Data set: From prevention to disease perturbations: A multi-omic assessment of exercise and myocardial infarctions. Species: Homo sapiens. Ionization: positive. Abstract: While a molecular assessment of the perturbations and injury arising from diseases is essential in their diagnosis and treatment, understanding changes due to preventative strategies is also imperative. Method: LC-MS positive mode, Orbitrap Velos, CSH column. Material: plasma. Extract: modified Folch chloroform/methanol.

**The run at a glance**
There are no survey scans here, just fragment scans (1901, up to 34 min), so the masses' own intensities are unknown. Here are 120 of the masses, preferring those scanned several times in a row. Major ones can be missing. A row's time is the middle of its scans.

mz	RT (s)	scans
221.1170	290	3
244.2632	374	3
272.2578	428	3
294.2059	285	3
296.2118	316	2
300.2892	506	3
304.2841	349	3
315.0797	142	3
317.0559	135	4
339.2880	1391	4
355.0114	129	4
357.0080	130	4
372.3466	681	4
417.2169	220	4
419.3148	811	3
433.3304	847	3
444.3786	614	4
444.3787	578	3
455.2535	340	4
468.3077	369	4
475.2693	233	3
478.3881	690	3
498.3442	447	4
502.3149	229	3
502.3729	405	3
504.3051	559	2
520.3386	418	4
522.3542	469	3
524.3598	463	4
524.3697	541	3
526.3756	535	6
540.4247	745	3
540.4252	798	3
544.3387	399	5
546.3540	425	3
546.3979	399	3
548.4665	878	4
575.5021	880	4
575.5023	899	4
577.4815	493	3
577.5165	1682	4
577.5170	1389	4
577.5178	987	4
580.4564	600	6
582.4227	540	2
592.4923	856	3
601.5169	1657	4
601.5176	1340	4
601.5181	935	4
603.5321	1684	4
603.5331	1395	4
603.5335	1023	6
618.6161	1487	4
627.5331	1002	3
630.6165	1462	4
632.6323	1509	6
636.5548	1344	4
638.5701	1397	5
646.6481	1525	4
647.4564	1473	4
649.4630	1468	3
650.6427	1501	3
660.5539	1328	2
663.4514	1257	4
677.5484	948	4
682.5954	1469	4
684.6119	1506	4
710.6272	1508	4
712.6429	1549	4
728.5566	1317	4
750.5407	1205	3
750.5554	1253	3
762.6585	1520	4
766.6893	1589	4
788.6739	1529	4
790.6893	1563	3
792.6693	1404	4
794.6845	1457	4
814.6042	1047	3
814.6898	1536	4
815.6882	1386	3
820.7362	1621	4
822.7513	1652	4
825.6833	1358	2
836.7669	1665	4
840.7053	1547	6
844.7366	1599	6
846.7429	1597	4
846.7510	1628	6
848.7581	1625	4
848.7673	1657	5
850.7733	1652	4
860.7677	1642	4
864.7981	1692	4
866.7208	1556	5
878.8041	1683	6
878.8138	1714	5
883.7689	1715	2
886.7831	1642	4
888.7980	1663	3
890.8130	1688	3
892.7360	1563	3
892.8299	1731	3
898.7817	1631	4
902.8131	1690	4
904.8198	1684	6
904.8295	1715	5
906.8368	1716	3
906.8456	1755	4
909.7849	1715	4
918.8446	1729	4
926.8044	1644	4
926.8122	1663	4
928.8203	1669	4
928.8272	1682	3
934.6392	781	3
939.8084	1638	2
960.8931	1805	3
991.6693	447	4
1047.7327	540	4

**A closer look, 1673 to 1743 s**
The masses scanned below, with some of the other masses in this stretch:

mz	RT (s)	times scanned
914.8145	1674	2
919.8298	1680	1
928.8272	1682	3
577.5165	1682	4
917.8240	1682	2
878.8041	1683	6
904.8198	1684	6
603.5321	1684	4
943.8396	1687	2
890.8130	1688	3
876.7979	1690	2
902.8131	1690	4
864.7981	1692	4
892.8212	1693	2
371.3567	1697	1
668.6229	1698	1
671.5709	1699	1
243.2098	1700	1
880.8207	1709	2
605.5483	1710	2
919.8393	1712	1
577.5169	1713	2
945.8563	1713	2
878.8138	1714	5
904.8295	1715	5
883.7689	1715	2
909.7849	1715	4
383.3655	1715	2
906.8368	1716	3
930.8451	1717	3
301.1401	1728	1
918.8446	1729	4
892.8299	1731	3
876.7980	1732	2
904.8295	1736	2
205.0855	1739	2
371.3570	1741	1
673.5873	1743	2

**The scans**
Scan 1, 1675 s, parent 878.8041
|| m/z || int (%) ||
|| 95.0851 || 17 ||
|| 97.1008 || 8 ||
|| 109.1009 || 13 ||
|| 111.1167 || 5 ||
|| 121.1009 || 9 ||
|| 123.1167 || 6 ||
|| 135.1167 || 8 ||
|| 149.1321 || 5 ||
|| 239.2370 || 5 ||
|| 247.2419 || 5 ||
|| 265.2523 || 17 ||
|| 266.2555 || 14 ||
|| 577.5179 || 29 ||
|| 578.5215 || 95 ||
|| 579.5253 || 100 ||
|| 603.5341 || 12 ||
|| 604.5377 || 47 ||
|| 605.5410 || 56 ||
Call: Ion formula C55H106NO6+; adduct and structure open. What was isolated is the M+2 isotope of that ion.

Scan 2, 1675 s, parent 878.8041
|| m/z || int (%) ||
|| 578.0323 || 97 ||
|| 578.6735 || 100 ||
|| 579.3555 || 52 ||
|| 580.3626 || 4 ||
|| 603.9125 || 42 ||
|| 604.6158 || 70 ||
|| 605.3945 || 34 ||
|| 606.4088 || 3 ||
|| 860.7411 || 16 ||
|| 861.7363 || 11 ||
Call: Tentative composition C55H106NO6+. What was isolated is the M+2 isotope of that ion.

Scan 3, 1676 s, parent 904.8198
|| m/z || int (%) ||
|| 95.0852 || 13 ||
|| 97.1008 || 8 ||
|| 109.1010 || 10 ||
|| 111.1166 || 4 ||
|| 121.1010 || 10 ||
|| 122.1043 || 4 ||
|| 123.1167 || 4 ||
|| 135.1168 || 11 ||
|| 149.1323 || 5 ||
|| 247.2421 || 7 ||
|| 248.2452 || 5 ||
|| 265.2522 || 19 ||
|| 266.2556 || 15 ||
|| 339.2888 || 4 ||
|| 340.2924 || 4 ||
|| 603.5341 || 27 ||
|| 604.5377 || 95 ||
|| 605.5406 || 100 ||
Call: Tentative composition C57H108NO6+. What was isolated is the M+2 isotope of that ion.

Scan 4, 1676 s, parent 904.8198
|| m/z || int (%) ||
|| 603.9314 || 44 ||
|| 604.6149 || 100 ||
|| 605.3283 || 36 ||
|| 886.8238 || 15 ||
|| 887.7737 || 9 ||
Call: Tentative composition C57H108NO6+.

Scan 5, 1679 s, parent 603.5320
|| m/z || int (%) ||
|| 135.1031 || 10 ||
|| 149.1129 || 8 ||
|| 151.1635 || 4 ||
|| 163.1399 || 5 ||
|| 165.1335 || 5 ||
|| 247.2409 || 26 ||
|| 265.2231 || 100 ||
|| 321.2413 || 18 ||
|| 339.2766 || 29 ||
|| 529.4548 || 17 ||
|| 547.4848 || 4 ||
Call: Ion formula C39H71O4+; adduct and structure open. This scan alone may not settle the call. Some main peaks are unassigned, so the spectrum may be mixed.

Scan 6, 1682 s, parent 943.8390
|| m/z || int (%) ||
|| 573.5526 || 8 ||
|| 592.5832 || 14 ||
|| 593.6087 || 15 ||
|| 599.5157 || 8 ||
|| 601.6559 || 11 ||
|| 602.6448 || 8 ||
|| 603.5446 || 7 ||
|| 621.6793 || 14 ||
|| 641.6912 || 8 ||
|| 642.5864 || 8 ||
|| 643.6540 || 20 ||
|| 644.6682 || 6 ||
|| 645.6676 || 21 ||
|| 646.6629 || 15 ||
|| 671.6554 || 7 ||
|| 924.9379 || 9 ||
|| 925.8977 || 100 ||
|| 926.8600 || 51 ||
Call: Tentative composition C59H111N2O6+. Another ion of the same compound would help confirm this.

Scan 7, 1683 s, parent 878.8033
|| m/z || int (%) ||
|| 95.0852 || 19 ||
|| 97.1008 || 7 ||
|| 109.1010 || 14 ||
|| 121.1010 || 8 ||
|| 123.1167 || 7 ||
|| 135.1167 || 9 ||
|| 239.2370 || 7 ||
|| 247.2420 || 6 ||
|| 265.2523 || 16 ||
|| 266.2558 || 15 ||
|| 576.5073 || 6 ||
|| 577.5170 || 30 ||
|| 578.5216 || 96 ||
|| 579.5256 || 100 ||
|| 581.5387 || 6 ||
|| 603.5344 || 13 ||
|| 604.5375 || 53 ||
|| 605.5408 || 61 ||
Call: Tentative composition C55H106NO6+. What was isolated is the M+2 isotope of that ion.

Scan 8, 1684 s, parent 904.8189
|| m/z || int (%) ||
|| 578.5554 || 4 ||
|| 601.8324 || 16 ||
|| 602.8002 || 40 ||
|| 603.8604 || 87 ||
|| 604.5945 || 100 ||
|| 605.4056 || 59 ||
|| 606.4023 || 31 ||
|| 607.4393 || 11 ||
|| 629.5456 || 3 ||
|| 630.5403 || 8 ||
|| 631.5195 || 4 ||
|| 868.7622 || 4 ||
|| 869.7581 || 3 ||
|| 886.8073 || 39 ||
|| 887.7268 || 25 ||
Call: Tentative composition C57H108NO6+. What was isolated is the M+2 isotope of that ion.

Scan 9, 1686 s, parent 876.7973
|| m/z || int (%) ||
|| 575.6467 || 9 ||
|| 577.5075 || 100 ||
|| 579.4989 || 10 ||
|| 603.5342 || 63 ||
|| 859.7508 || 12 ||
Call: Tentative composition C55H106NO6+. Likely class: Glycerolipids.
Fragment ions: m/z 575.6467 C41H83+; m/z 577.5075 C36H67NO4+•; m/z 579.4989 C36H67O5+; m/z 603.5342 C39H71O4+

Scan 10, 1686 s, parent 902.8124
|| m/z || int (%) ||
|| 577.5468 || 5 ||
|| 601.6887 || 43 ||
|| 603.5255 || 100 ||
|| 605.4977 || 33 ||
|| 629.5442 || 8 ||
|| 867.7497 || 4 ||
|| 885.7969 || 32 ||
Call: Tentative composition C57H108NO6+.

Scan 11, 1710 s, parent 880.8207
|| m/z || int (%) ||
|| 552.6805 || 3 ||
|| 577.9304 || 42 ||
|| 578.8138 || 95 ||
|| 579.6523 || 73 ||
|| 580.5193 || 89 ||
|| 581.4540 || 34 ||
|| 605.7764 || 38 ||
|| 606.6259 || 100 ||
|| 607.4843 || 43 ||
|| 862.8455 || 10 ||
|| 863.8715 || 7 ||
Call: Tentative composition C55H108NO6+. What was isolated is the M+2 isotope of that ion.

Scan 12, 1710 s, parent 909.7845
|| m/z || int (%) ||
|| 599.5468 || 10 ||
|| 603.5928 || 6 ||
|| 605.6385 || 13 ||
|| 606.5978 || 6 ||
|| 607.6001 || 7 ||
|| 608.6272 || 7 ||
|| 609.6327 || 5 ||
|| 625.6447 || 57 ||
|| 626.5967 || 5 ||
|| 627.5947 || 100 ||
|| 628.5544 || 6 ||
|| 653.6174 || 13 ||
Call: Ion formula C57H106NaO6+; adduct and structure open. This scan alone may not settle the call.

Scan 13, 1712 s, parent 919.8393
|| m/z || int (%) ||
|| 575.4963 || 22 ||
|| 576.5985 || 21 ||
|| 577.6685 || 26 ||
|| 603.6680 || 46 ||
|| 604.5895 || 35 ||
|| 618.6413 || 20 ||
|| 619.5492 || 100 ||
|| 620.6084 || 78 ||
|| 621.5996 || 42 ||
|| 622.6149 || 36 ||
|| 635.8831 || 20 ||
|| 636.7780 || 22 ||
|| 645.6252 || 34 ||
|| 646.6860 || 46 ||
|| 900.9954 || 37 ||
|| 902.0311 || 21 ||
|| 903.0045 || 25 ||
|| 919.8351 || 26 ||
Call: Tentative composition C57H111N2O6+. This scan alone may not settle the call.

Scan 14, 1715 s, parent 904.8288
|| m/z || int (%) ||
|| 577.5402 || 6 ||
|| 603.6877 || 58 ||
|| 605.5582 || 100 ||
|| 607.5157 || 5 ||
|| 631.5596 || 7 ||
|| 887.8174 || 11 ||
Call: Tentative composition C57H110NO6+.

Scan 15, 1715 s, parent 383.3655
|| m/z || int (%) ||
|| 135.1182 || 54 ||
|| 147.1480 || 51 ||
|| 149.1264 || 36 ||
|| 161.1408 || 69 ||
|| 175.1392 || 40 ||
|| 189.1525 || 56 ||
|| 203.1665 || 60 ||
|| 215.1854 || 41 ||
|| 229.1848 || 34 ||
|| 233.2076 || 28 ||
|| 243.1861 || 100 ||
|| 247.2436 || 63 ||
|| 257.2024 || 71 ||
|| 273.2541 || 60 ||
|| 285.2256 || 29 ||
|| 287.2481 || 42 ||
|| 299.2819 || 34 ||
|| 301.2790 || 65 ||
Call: Ion formula C28H47+; adduct and structure open. This scan alone may not settle the call. Some main peaks are unassigned, so the spectrum may be mixed.

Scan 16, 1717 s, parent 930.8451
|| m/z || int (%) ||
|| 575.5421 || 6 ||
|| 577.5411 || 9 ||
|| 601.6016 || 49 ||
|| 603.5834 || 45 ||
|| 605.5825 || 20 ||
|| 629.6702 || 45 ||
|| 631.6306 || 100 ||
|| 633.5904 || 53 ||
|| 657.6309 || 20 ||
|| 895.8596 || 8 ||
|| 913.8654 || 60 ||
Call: Tentative composition C59H112NO6+.

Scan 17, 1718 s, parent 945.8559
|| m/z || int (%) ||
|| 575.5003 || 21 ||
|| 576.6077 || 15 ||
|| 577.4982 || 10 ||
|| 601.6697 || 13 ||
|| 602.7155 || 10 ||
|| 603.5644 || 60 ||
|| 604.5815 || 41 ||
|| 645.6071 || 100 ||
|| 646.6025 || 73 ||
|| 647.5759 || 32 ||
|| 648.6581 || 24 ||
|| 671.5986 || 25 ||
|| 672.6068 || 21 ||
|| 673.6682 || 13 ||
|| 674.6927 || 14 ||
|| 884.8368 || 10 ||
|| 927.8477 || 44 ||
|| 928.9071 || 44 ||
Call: Tentative composition C59H113N2O6+. Another ion of the same compound would help confirm this.
Fragment ions: m/z 575.5003 C32H67N2O6+; m/z 576.6077 C39H78NO+; m/z 603.5644 C35H75N2O5+; m/z 645.6071 C42H79NO3+•; m/z 646.6025 C41H78N2O3+•; m/z 648.6581 C47H84+•; m/z 671.5986 C44H79O4+; m/z 672.6068 C44H80O4+•; m/z 927.8477 C59H111N2O5+ (loss of H2O)

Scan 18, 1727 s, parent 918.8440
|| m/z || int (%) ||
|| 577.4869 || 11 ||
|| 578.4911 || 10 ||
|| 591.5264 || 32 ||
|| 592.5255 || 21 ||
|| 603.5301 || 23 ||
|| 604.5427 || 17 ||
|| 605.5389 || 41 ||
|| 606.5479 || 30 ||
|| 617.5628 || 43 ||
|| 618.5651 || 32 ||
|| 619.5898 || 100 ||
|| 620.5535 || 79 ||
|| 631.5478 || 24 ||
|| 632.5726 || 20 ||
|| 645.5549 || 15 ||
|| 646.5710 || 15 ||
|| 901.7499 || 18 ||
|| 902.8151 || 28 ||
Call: Tentative composition C58H112NO6+.

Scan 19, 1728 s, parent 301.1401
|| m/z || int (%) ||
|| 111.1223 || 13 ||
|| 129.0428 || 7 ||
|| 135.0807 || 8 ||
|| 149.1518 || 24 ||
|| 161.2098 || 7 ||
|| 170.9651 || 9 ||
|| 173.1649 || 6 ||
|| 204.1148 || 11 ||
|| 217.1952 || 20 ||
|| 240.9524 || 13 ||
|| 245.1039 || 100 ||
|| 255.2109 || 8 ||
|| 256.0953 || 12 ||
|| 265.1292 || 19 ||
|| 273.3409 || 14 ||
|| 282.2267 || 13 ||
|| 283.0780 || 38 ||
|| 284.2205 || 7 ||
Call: Tentative composition C16H22NaO4+. This scan alone may not settle the call.

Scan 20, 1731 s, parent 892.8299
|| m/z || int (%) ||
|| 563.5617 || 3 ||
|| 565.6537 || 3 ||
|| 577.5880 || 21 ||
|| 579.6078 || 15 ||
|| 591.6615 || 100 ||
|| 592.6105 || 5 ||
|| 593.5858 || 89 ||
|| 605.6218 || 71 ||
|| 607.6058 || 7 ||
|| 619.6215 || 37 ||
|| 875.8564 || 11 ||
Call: Tentative composition C56H110NO6+.
Fragment ions: m/z 579.6078 C39H79O2+; m/z 593.5858 C39H77O3+; m/z 605.6218 C41H81O2+

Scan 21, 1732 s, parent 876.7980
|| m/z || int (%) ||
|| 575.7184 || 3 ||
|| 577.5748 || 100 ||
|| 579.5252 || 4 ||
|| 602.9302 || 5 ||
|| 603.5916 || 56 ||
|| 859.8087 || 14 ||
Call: Ion formula C55H106NO6+; adduct and structure open. This scan alone may not settle the call.

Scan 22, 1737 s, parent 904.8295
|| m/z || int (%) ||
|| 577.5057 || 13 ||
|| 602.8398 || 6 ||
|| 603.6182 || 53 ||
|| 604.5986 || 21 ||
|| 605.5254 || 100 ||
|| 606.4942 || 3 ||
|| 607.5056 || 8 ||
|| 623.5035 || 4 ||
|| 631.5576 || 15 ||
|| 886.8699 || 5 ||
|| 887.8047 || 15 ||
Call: Tentative composition C57H110NO6+. This scan alone may not settle the call.

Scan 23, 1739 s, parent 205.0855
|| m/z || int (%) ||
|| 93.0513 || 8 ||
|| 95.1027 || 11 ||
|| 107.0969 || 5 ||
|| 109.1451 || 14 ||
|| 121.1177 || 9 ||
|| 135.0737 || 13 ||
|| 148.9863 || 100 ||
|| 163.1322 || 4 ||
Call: Ion formula C12H13O3+; adduct and structure open. This scan alone may not settle the call. Some main peaks are unassigned, so the spectrum may be mixed.

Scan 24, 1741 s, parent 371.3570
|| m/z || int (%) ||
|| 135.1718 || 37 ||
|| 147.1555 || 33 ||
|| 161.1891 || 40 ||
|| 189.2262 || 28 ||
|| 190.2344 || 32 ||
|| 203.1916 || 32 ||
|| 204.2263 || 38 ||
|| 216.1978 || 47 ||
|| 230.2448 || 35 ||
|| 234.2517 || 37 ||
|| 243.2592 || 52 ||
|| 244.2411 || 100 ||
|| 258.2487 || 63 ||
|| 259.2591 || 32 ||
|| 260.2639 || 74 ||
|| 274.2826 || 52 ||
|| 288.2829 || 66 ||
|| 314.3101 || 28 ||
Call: Tentative composition C27H45+. What was isolated is the M+2 isotope of that ion.

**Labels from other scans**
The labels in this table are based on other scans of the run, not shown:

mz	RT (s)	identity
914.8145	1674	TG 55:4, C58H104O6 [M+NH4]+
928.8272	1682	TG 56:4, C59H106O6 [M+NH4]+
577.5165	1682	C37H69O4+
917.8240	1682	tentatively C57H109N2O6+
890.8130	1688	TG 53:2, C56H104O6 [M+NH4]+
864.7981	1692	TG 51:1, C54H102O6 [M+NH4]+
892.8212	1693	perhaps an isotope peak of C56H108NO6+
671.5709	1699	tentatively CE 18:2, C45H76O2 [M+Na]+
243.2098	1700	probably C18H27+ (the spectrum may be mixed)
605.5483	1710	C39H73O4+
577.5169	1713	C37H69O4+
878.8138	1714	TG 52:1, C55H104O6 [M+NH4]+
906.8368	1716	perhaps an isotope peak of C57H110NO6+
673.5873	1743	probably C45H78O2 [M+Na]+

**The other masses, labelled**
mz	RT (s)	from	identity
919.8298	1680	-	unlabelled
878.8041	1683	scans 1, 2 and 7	perhaps an isotope peak of C55H106NO6+
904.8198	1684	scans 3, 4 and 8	perhaps an isotope peak of C57H108NO6+
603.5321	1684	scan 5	probably C39H71O4+ (the spectrum may be mixed)
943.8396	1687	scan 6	tentatively C59H111N2O6+
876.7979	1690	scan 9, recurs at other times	tentatively C55H106NO6+ (perhaps background, or a peak's tail)
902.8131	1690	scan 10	tentatively C57H108NO6+
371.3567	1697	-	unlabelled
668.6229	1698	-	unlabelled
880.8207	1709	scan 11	perhaps an isotope peak of C55H108NO6+
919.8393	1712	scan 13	tentatively C57H111N2O6+
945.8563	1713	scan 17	tentatively C59H113N2O6+
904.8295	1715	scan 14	tentatively C57H110NO6+
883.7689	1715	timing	probably [M+Na]+ of the molecule that gives 878.8138 (TG 52:1)
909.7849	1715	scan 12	probably C57H106NaO6+
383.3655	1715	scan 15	probably C28H47+ (the spectrum may be mixed)
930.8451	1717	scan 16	tentatively C59H112NO6+
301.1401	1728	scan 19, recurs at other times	tentatively C16H22NaO4+ (perhaps background, or a peak's tail)
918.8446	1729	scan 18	tentatively C58H112NO6+
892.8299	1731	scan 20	tentatively C56H110NO6+
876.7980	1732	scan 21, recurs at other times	probably C55H106NO6+ (perhaps background, or a peak's tail)
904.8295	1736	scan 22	tentatively C57H110NO6+
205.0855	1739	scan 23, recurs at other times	probably C12H13O3+ (the spectrum may be mixed) (perhaps background, or a peak's tail)
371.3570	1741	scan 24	perhaps an isotope peak of C27H45+

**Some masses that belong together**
- At 1714 s, 2 masses probably come from one molecule, TG 52:1 (C55H104O6): 878.8138 [M+NH4]+ and 883.7689 [M+Na]+.